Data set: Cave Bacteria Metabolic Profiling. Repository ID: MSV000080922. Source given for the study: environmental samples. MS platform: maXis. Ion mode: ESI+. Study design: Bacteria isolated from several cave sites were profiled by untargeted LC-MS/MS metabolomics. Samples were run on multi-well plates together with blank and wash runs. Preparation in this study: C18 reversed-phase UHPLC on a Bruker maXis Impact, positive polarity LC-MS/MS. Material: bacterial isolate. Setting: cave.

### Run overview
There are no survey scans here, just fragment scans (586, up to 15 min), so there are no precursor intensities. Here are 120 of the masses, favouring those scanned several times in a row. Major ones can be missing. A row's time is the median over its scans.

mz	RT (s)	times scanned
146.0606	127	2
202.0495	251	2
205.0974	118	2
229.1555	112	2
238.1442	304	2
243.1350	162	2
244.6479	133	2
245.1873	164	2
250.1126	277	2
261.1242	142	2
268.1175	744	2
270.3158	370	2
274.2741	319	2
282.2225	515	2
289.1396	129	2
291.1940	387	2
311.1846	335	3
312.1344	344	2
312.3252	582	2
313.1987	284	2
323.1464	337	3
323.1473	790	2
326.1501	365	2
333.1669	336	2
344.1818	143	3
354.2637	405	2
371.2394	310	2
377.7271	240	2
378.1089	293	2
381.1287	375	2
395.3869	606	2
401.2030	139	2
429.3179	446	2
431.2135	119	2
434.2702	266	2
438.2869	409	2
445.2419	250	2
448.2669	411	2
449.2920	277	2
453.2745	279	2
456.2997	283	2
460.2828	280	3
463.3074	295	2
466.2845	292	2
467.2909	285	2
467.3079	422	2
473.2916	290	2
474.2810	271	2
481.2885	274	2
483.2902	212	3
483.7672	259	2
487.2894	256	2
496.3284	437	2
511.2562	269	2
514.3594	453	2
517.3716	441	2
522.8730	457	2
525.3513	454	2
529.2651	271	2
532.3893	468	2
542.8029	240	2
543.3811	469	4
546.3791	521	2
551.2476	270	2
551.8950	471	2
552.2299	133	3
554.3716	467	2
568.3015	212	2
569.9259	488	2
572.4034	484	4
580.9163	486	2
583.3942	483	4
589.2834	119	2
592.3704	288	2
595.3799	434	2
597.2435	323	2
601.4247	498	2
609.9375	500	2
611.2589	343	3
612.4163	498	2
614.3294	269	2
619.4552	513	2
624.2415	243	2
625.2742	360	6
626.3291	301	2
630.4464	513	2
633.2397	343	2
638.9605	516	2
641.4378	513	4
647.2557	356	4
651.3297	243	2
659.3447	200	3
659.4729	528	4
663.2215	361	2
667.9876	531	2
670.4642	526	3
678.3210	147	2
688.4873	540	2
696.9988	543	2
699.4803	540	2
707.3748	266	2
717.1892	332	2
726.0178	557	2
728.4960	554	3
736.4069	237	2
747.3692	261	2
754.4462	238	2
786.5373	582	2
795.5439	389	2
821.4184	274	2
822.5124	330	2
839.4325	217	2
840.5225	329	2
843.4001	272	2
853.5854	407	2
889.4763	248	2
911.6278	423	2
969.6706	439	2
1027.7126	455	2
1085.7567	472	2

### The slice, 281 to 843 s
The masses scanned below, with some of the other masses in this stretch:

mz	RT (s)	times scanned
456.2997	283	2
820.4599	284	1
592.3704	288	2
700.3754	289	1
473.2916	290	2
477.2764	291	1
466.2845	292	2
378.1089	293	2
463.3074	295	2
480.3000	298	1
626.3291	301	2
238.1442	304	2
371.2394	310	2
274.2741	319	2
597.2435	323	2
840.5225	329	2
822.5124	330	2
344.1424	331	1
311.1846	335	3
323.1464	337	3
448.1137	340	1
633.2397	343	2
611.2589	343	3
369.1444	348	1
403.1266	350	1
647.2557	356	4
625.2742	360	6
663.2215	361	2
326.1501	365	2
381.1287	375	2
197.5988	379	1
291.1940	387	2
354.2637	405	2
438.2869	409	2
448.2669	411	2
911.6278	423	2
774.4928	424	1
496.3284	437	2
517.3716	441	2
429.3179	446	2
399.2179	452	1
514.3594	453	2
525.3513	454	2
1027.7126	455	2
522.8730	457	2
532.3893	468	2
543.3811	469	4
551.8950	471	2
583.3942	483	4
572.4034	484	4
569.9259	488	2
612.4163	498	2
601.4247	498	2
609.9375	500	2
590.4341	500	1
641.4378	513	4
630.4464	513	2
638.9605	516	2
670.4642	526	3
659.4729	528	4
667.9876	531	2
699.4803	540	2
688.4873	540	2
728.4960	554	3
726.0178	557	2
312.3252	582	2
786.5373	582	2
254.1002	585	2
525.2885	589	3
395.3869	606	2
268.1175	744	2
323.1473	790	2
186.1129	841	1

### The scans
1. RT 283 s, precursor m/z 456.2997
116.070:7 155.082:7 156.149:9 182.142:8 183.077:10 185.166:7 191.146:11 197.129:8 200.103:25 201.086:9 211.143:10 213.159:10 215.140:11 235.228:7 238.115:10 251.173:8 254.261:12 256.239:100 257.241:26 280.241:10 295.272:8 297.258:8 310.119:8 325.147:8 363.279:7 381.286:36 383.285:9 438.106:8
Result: By mass alone: 116.070 C5H10NO2+.

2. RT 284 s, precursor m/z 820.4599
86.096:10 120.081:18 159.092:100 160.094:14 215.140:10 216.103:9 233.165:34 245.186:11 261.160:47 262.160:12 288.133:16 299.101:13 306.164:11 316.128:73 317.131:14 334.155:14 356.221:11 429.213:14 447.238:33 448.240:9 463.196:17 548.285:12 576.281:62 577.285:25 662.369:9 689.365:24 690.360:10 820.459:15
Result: Tentative composition C43H62N7O9+.
Structure candidates for C43H61N7O9 [M+H]+, most likely first:
- CCC(C)C(NC(=O)C(Cc1ccccc1)NC(=O)C(N)CC(C)C)C(=O)NC(CCC(=O)O)C(=O)NC(Cc1c[nH]c2ccccc12)C(=O)NC(CC(C)C)C(=O)O: 14%
- CCC(C)C(NC(=O)C(N)Cc1ccccc1)C(=O)NC(CCC(=O)O)C(=O)NC(Cc1c[nH]c2ccccc12)C(=O)NC(CC(C)C)C(=O)NC(CC(C)C)C(=O)O: 7%
- CCC(C)C(NC(=O)C(CC(C)C)NC(=O)C(Cc1c[nH]c2ccccc12)NC(=O)C(CCC(=O)O)NC(=O)C(CC(C)C)NC(=O)C(N)Cc1ccccc1)C(=O)O (in silico): 5%
- not listed: 74%
Fragment ions:
- 86.096 C5H12N+
- 120.081 C8H10N+
- 159.092 C10H11N2+
- 215.140 C10H19N2O3+
- 216.103 C13H14NO2+
- 233.165 C14H21N2O+
- 245.186 C12H25N2O3+
- 261.160 C15H21N2O2+
- 820.459 C43H62N7O9+ precursor

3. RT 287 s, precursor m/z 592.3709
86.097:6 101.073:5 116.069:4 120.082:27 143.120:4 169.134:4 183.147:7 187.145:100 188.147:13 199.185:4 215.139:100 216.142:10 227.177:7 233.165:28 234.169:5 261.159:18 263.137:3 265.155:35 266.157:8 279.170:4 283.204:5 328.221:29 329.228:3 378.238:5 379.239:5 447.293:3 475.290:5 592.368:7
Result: Likely formula C30H49N5O7 ([M+H]+, ion C30H50N5O7+).
Fragment ions:
- 86.097 C5H12N+
- 101.073 C4H9N2O+
- 120.082 C8H10N+
- 169.134 C9H17N2O+
- 187.145 C9H19N2O2+
- 215.139 C10H19N2O3+
- 233.165 C14H21N2O+
- 261.159 C15H21N2O2+
- 265.155 C14H21N2O3+
- 475.290 C25H39N4O5+
- 592.368 C30H50N5O7+ precursor

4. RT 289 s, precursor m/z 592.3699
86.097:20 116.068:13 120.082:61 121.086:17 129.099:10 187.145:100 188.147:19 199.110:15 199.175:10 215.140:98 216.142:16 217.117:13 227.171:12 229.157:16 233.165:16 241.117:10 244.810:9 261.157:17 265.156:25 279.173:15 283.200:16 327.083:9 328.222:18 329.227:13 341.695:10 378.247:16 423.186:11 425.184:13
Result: Tentative composition C30H50N5O7+.
Structure candidates for C30H49N5O7 [M+H]+, most likely first:
- CCC(C)C(NC(=O)C(N)C(C)O)C(=O)NC(CC(C)C)C(=O)NC(Cc1ccccc1)C(=O)NC(C(=O)O)C(C)C (in silico): 11%
- not listed: 89%
Fragment ions:
- 86.097 C5H12N+
- 120.082 C8H10N+
- 187.145 C9H19N2O2+
- 215.140 C10H19N2O3+
- 217.117 C9H17N2O4+
- 233.165 C14H21N2O+
- 423.186 C19H27N4O7+

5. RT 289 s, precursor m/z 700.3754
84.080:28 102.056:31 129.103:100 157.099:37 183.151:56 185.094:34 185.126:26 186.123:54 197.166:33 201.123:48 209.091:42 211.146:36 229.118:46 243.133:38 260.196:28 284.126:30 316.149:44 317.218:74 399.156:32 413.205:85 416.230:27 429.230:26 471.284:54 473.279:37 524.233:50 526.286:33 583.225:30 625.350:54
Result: Neutral losses: C2H5NO2 to 625.350. By mass alone: 102.056 C4H8NO2+, 84.080 C5H10N+.

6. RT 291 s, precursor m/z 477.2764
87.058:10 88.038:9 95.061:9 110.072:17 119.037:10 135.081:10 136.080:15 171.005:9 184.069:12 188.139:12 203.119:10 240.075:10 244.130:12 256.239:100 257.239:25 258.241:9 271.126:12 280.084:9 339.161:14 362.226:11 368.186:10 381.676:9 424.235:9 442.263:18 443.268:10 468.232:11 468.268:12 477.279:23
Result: By mass alone: 95.061 C5H7N2+, 88.038 C3H6NO2+.

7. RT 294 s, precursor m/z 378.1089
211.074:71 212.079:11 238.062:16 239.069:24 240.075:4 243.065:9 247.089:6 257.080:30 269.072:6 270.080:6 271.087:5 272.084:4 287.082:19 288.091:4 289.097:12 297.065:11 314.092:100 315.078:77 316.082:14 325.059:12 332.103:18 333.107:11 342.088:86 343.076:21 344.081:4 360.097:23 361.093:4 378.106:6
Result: Likely formula C20H15N3O5 ([M+H]+, ion C20H16N3O5+).
Fragment ions:
- 238.062 C13H8N3O2+
- 243.065 C14H11O4+
- 247.089 C16H11N2O+
- 257.080 C15H13O4+
- 271.087 C18H11N2O+
- 272.084 C17H10N3O+
- 287.082 C18H11N2O2+
- 289.097 C18H13N2O2+
- 314.092 C19H12N3O2+
- 315.078 C19H11N2O3+
- 332.103 C19H14N3O3+
- 342.088 C20H12N3O3+
- 360.097 C20H14N3O4+
- 378.106 C20H16N3O5+ precursor

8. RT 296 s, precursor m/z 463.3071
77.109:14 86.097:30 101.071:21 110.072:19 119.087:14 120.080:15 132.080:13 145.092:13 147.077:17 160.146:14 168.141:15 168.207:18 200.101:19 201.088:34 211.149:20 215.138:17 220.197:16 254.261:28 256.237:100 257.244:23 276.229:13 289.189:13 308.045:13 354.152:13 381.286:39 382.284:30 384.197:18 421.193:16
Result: By mass alone: 160.146 C7H18N3O+, 101.071 C4H9N2O+, 86.097 C5H12N+.

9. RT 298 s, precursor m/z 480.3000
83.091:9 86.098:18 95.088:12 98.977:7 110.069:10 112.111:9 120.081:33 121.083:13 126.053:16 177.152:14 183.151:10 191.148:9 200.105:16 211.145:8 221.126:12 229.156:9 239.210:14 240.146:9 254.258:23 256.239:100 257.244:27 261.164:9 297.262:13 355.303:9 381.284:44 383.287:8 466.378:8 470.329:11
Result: By mass alone: 112.111 C7H14N+, 86.098 C5H12N+.

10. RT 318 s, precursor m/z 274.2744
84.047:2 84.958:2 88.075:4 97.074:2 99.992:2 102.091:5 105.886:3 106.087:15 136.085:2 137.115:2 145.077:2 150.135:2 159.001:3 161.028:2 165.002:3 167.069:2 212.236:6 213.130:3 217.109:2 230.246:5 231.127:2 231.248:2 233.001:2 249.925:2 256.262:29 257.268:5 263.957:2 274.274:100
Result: Composition C16H36NO2+; not identified further.
Structure candidates, most likely first:
- Palmitic acid, CCCCCCCCCCCCCCCC(=O)O as [M+NH4]+: 25%
- Lauryldiethanolamine, CCCCCCCCCCCCN(CCO)CCO as [M+H]+: 15%
- not listed: 60%
Fragment ions:
- 88.075 C4H10NO+
- 102.091 C5H12NO+
- 106.087 C4H12NO2+
- 212.236 C14H30N+
- 230.246 C14H32NO+
- 256.262 C16H34NO+
- 274.274 C16H36NO2+ precursor

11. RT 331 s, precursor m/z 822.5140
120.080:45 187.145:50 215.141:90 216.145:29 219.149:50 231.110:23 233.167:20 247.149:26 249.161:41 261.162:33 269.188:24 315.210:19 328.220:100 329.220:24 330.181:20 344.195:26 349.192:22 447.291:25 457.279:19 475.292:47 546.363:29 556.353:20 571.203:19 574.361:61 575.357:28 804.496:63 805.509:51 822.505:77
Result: Likely formula C44H67N7O8 ([M+H]+, ion C44H68N7O8+).
Fragment ions:
- 120.080 C8H10N+
- 187.145 C9H19N2O2+
- 215.141 C10H19N2O3+
- 219.149 C13H19N2O+
- 233.167 C14H21N2O+
- 804.496 C44H66N7O7+
- 822.505 C44H68N7O8+ precursor

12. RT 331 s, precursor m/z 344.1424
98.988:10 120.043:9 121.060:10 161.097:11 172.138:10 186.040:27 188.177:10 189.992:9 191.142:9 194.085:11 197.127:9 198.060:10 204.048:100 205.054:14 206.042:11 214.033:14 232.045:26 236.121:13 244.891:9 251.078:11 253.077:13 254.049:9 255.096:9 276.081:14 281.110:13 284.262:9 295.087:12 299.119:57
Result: Neutral losses: CH3NO to 299.119, C5H8 to 276.081, C3H9NO2 to 253.077.

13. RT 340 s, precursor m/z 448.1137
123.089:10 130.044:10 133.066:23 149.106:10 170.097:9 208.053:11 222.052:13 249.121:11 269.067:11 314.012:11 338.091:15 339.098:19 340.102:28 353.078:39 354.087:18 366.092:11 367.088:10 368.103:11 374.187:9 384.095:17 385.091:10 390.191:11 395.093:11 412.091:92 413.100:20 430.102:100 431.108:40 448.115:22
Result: Neutral losses: H2O to 430.102, 2 H2O to 412.091, CH2O2 + H2O to 384.095. Ranked ion formulas (unconfirmed): C20H24ClNNaO7+, score 0.56; C23H18N3O7+, score 0.28; C21H23NO8P+, score 0.13. The first would be C20H24ClNO7 as [M+Na]+. If C20H24ClNNaO7+: assigned product ions: 430.102 C20H22ClNNaO6+, 395.093 C19H20ClO7+, 368.103 C19H20ClNNaO3+, 367.088 C16H21ClNaO6+, 338.091 C18H18ClNNaO2+, 269.067 C12H13O7+, 170.097 C12H12N+, 133.066 C9H9O+, 130.044 C6H9ClN+.

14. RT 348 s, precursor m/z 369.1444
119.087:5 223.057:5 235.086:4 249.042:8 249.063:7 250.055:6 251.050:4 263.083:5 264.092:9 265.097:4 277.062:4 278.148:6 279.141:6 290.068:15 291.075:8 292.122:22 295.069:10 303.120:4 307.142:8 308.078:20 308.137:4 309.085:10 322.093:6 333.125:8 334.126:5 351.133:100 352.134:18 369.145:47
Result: Tentative composition C20H21N2O5+.
Fragment ions:
- 119.087 C9H11+
- 235.086 C15H11N2O+
- 263.083 C16H11N2O2+
- 279.141 C19H19O2+
- 291.075 C17H11N2O3+
- 295.069 C16H11N2O4+
- 309.085 C17H13N2O4+
- 333.125 C20H17N2O3+
- 351.133 C20H19N2O4+
- 369.145 C20H21N2O5+ precursor

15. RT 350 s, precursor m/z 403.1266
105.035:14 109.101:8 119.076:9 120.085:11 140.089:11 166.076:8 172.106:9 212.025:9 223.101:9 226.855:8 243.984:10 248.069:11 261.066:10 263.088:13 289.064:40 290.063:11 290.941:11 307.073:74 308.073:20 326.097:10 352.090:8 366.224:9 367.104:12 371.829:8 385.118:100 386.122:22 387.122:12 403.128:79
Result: Neutral losses: H2O to 385.118, 2 H2O to 367.104.

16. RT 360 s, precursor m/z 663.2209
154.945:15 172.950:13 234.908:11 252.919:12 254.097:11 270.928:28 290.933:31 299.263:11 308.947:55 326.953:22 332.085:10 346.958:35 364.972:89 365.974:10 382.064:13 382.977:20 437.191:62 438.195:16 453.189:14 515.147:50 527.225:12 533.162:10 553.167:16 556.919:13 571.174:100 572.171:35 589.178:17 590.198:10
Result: No confident match or formula.

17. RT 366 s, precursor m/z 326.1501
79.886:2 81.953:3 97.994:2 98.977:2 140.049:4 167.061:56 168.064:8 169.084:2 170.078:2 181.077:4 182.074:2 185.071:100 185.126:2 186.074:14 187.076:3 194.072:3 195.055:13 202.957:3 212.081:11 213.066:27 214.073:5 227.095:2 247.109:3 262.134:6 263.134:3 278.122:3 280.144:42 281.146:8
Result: Likely formula C18H19N3O3 ([M+H]+, ion C18H20N3O3+).
Structure candidates for C18H19N3O3 [M+H]+, most likely first:
- CCC(C)C(NC(=O)c1cc2c(cn1)[nH]c1ccccc12)C(=O)O: 12%
- CCC(C)C(NC(=O)c1nccc2c1[nH]c1ccccc12)C(=O)O (in silico): 9%
- CC(C)CC(NC(=O)c1cc2c(cn1)[nH]c1ccccc12)C(=O)O: 5%
- not listed: 74%
Fragment ions:
- 167.061 C11H7N2+
- 185.071 C11H9N2O+
- 195.055 C12H7N2O+
- 212.081 C12H10N3O+
- 213.066 C12H9N2O2+
- 262.134 C17H16N3+
- 280.144 C17H18N3O+

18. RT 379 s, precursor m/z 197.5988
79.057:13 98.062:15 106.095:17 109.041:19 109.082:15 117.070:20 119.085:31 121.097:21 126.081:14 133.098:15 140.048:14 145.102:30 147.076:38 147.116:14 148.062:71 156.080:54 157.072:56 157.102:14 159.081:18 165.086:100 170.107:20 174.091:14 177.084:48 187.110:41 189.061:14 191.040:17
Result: Unassigned.

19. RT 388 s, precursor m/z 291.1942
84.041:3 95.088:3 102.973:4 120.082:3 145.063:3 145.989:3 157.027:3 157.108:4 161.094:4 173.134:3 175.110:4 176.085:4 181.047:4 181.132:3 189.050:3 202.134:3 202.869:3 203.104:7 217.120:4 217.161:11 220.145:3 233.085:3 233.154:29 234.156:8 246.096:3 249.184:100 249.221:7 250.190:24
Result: Composition C18H27O3+; not identified further.
Structure candidates, most likely first:
- COC(=O)CC(O)c1cc(C(C)(C)C)c(O)c(C(C)(C)C)c1 as [M+H-H2O]+: 8%
- 1-(3,5-ditert-butyl-4-hydroxyphenyl)butane-1,3-dione, CC(=O)CC(=O)c1cc(C(C)(C)C)c(O)c(C(C)(C)C)c1 as [M+H]+: 5%
- not listed: 87%
Fragment ions:
- 175.110 C12H15O+
- 217.120 C14H17O2+
- 217.161 C15H21O+
- 233.154 C15H21O2+
- 249.184 C16H25O2+

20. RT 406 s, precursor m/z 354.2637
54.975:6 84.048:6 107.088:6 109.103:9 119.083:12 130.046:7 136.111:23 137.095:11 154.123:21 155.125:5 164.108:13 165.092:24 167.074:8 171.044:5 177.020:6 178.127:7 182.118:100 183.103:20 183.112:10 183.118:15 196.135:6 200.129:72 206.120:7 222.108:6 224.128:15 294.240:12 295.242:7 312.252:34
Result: Composition C20H36NO4+; not identified further.
Fragment ions:
- 109.103 C8H13+
- 136.111 C9H14N+
- 137.095 C9H13O+
- 154.123 C9H16NO+
- 164.108 C10H14NO+
- 165.092 C10H13O2+
- 182.118 C10H16NO2+
- 183.103 C10H15O3+
- 196.135 C11H18NO2+
- 200.129 C10H18NO3+
- 224.128 C12H18NO3+
- 294.240 C18H32NO2+
- 312.252 C18H34NO3+

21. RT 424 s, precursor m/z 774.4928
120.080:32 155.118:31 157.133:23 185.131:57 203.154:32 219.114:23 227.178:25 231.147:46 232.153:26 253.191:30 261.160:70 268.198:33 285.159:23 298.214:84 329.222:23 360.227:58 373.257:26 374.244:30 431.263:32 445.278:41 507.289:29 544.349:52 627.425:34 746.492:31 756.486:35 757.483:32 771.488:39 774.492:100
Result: Neutral losses: H2O to 756.486.

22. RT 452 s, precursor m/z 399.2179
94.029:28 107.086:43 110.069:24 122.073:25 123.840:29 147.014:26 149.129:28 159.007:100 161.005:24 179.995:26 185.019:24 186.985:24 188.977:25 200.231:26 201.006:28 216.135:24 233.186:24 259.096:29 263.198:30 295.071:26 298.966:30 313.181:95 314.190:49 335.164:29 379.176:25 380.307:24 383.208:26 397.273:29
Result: Tentative composition C24H31O5+. A better scan would help confirm this.

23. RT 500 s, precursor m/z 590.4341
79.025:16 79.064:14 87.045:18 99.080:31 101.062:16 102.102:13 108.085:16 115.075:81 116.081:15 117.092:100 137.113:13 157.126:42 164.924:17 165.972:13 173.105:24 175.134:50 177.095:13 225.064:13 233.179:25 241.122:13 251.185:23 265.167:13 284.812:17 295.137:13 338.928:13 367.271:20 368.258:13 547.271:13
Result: By mass alone: 102.102 C4H12N3+, 87.045 C4H7O2+.

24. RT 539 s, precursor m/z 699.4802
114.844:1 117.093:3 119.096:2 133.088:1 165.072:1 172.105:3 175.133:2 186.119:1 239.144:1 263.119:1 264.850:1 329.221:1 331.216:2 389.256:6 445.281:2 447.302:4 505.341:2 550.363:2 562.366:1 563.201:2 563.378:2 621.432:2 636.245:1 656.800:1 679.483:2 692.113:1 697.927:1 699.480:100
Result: Neutral losses: C6H6 to 621.432. By mass alone: 117.093 C6H13O2+.

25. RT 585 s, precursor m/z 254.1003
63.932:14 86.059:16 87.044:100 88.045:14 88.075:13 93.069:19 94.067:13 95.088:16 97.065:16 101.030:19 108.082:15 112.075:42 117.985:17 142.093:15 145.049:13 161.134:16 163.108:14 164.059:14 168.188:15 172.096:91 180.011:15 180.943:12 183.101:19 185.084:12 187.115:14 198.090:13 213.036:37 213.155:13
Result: Tentative composition C10H17NNaO5+.
Structure candidates for C10H17NO5 [M+Na]+, most likely first:
- 2-[acetyl(2-acetyloxyethyl)amino]ethyl acetate, CC(=O)OCCN(CCOC(C)=O)C(C)=O: 38%
- not listed: 62%
Fragment ions:
- 86.059 C4H8NO+
- 87.044 C4H7O2+
- 88.075 C4H10NO+
- 97.065 C6H9O+
- 108.082 C7H10N+
- 163.108 C9H16NaO+

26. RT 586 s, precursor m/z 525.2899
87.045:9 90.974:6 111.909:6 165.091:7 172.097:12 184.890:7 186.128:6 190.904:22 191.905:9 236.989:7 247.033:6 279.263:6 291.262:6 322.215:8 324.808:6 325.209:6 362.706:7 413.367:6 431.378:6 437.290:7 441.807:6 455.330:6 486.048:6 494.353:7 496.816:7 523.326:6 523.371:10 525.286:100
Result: By mass alone: 87.045 C4H7O2+.

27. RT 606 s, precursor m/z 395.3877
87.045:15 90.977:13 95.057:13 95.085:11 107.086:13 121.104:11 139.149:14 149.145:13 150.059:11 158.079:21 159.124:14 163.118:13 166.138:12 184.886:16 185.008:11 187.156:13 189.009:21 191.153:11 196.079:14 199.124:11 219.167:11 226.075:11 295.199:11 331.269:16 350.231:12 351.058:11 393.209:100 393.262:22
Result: By mass alone: 139.149 C10H19+, 87.045 C4H7O2+.

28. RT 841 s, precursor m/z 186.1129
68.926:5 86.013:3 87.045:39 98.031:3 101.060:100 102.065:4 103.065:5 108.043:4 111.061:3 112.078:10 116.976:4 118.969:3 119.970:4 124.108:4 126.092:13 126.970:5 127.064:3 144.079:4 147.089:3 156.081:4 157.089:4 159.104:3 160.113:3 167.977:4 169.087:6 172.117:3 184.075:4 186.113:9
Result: Composition C9H16NO3+; not identified further.
Fragment ions:
- 87.045 C4H7O2+
- 101.060 C5H9O2+
- 112.078 C6H10NO+
- 126.092 C7H12NO+
- 169.087 C9H13O3+
- 186.113 C9H16NO3+ precursor

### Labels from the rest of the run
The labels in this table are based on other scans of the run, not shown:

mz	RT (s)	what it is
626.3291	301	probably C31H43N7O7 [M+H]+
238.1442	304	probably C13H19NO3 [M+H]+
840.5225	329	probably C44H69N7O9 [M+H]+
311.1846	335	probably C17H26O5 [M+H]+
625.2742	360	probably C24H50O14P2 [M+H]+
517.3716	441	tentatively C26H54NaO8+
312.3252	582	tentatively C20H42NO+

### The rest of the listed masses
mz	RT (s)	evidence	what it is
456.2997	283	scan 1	unknown
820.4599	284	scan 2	tentatively C43H62N7O9+
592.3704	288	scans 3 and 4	probably C30H49N5O7 [M+H]+
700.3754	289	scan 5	unknown
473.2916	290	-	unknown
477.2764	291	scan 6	unknown
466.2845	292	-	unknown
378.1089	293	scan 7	probably C20H15N3O5 [M+H]+
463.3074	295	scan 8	unknown
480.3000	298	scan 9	unknown
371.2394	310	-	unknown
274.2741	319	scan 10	C16H36NO2+
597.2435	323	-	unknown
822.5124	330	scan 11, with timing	probably [M+H-H2O]+ of the molecule that gives 840.5225 (C44H69N7O9)
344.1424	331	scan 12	unknown
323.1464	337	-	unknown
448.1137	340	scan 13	unknown
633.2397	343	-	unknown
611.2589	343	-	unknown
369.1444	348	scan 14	tentatively C20H21N2O5+
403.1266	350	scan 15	unknown
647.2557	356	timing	probably [M+Na]+ of the molecule that gives 625.2742 (C24H50O14P2)
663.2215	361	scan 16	unknown
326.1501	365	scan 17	probably C18H19N3O3 [M+H]+
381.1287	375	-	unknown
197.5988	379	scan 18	unknown
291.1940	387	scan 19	C18H27O3+
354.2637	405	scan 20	C20H36NO4+
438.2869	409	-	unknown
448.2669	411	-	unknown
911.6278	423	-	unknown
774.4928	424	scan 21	unknown
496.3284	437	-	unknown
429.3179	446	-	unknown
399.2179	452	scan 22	tentatively C24H31O5+
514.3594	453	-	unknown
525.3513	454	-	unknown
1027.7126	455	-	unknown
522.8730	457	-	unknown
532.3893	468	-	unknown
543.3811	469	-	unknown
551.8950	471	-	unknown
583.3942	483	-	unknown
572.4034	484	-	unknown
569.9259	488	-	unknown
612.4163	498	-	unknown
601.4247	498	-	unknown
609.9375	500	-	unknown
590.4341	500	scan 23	unknown
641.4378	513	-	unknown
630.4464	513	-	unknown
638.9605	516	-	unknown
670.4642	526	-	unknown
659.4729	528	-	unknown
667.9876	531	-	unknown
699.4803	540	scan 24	unknown
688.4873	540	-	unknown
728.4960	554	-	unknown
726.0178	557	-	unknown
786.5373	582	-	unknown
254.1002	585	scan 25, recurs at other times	tentatively C10H17NNaO5+ (perhaps background, or a peak's tail)
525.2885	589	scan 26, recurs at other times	unknown (perhaps background, or a peak's tail)
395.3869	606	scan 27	unknown
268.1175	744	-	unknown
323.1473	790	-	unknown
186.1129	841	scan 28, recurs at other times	C9H16NO3+ (perhaps background, or a peak's tail)

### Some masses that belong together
- At 329 s, 2 masses probably come from one molecule, C44H69N7O9: 840.5225 [M+H]+ and 822.5124 [M+H-H2O]+.
- At 360 s, 2 masses probably come from one molecule, C24H50O14P2: 625.2742 [M+H]+ and 647.2557 [M+Na]+.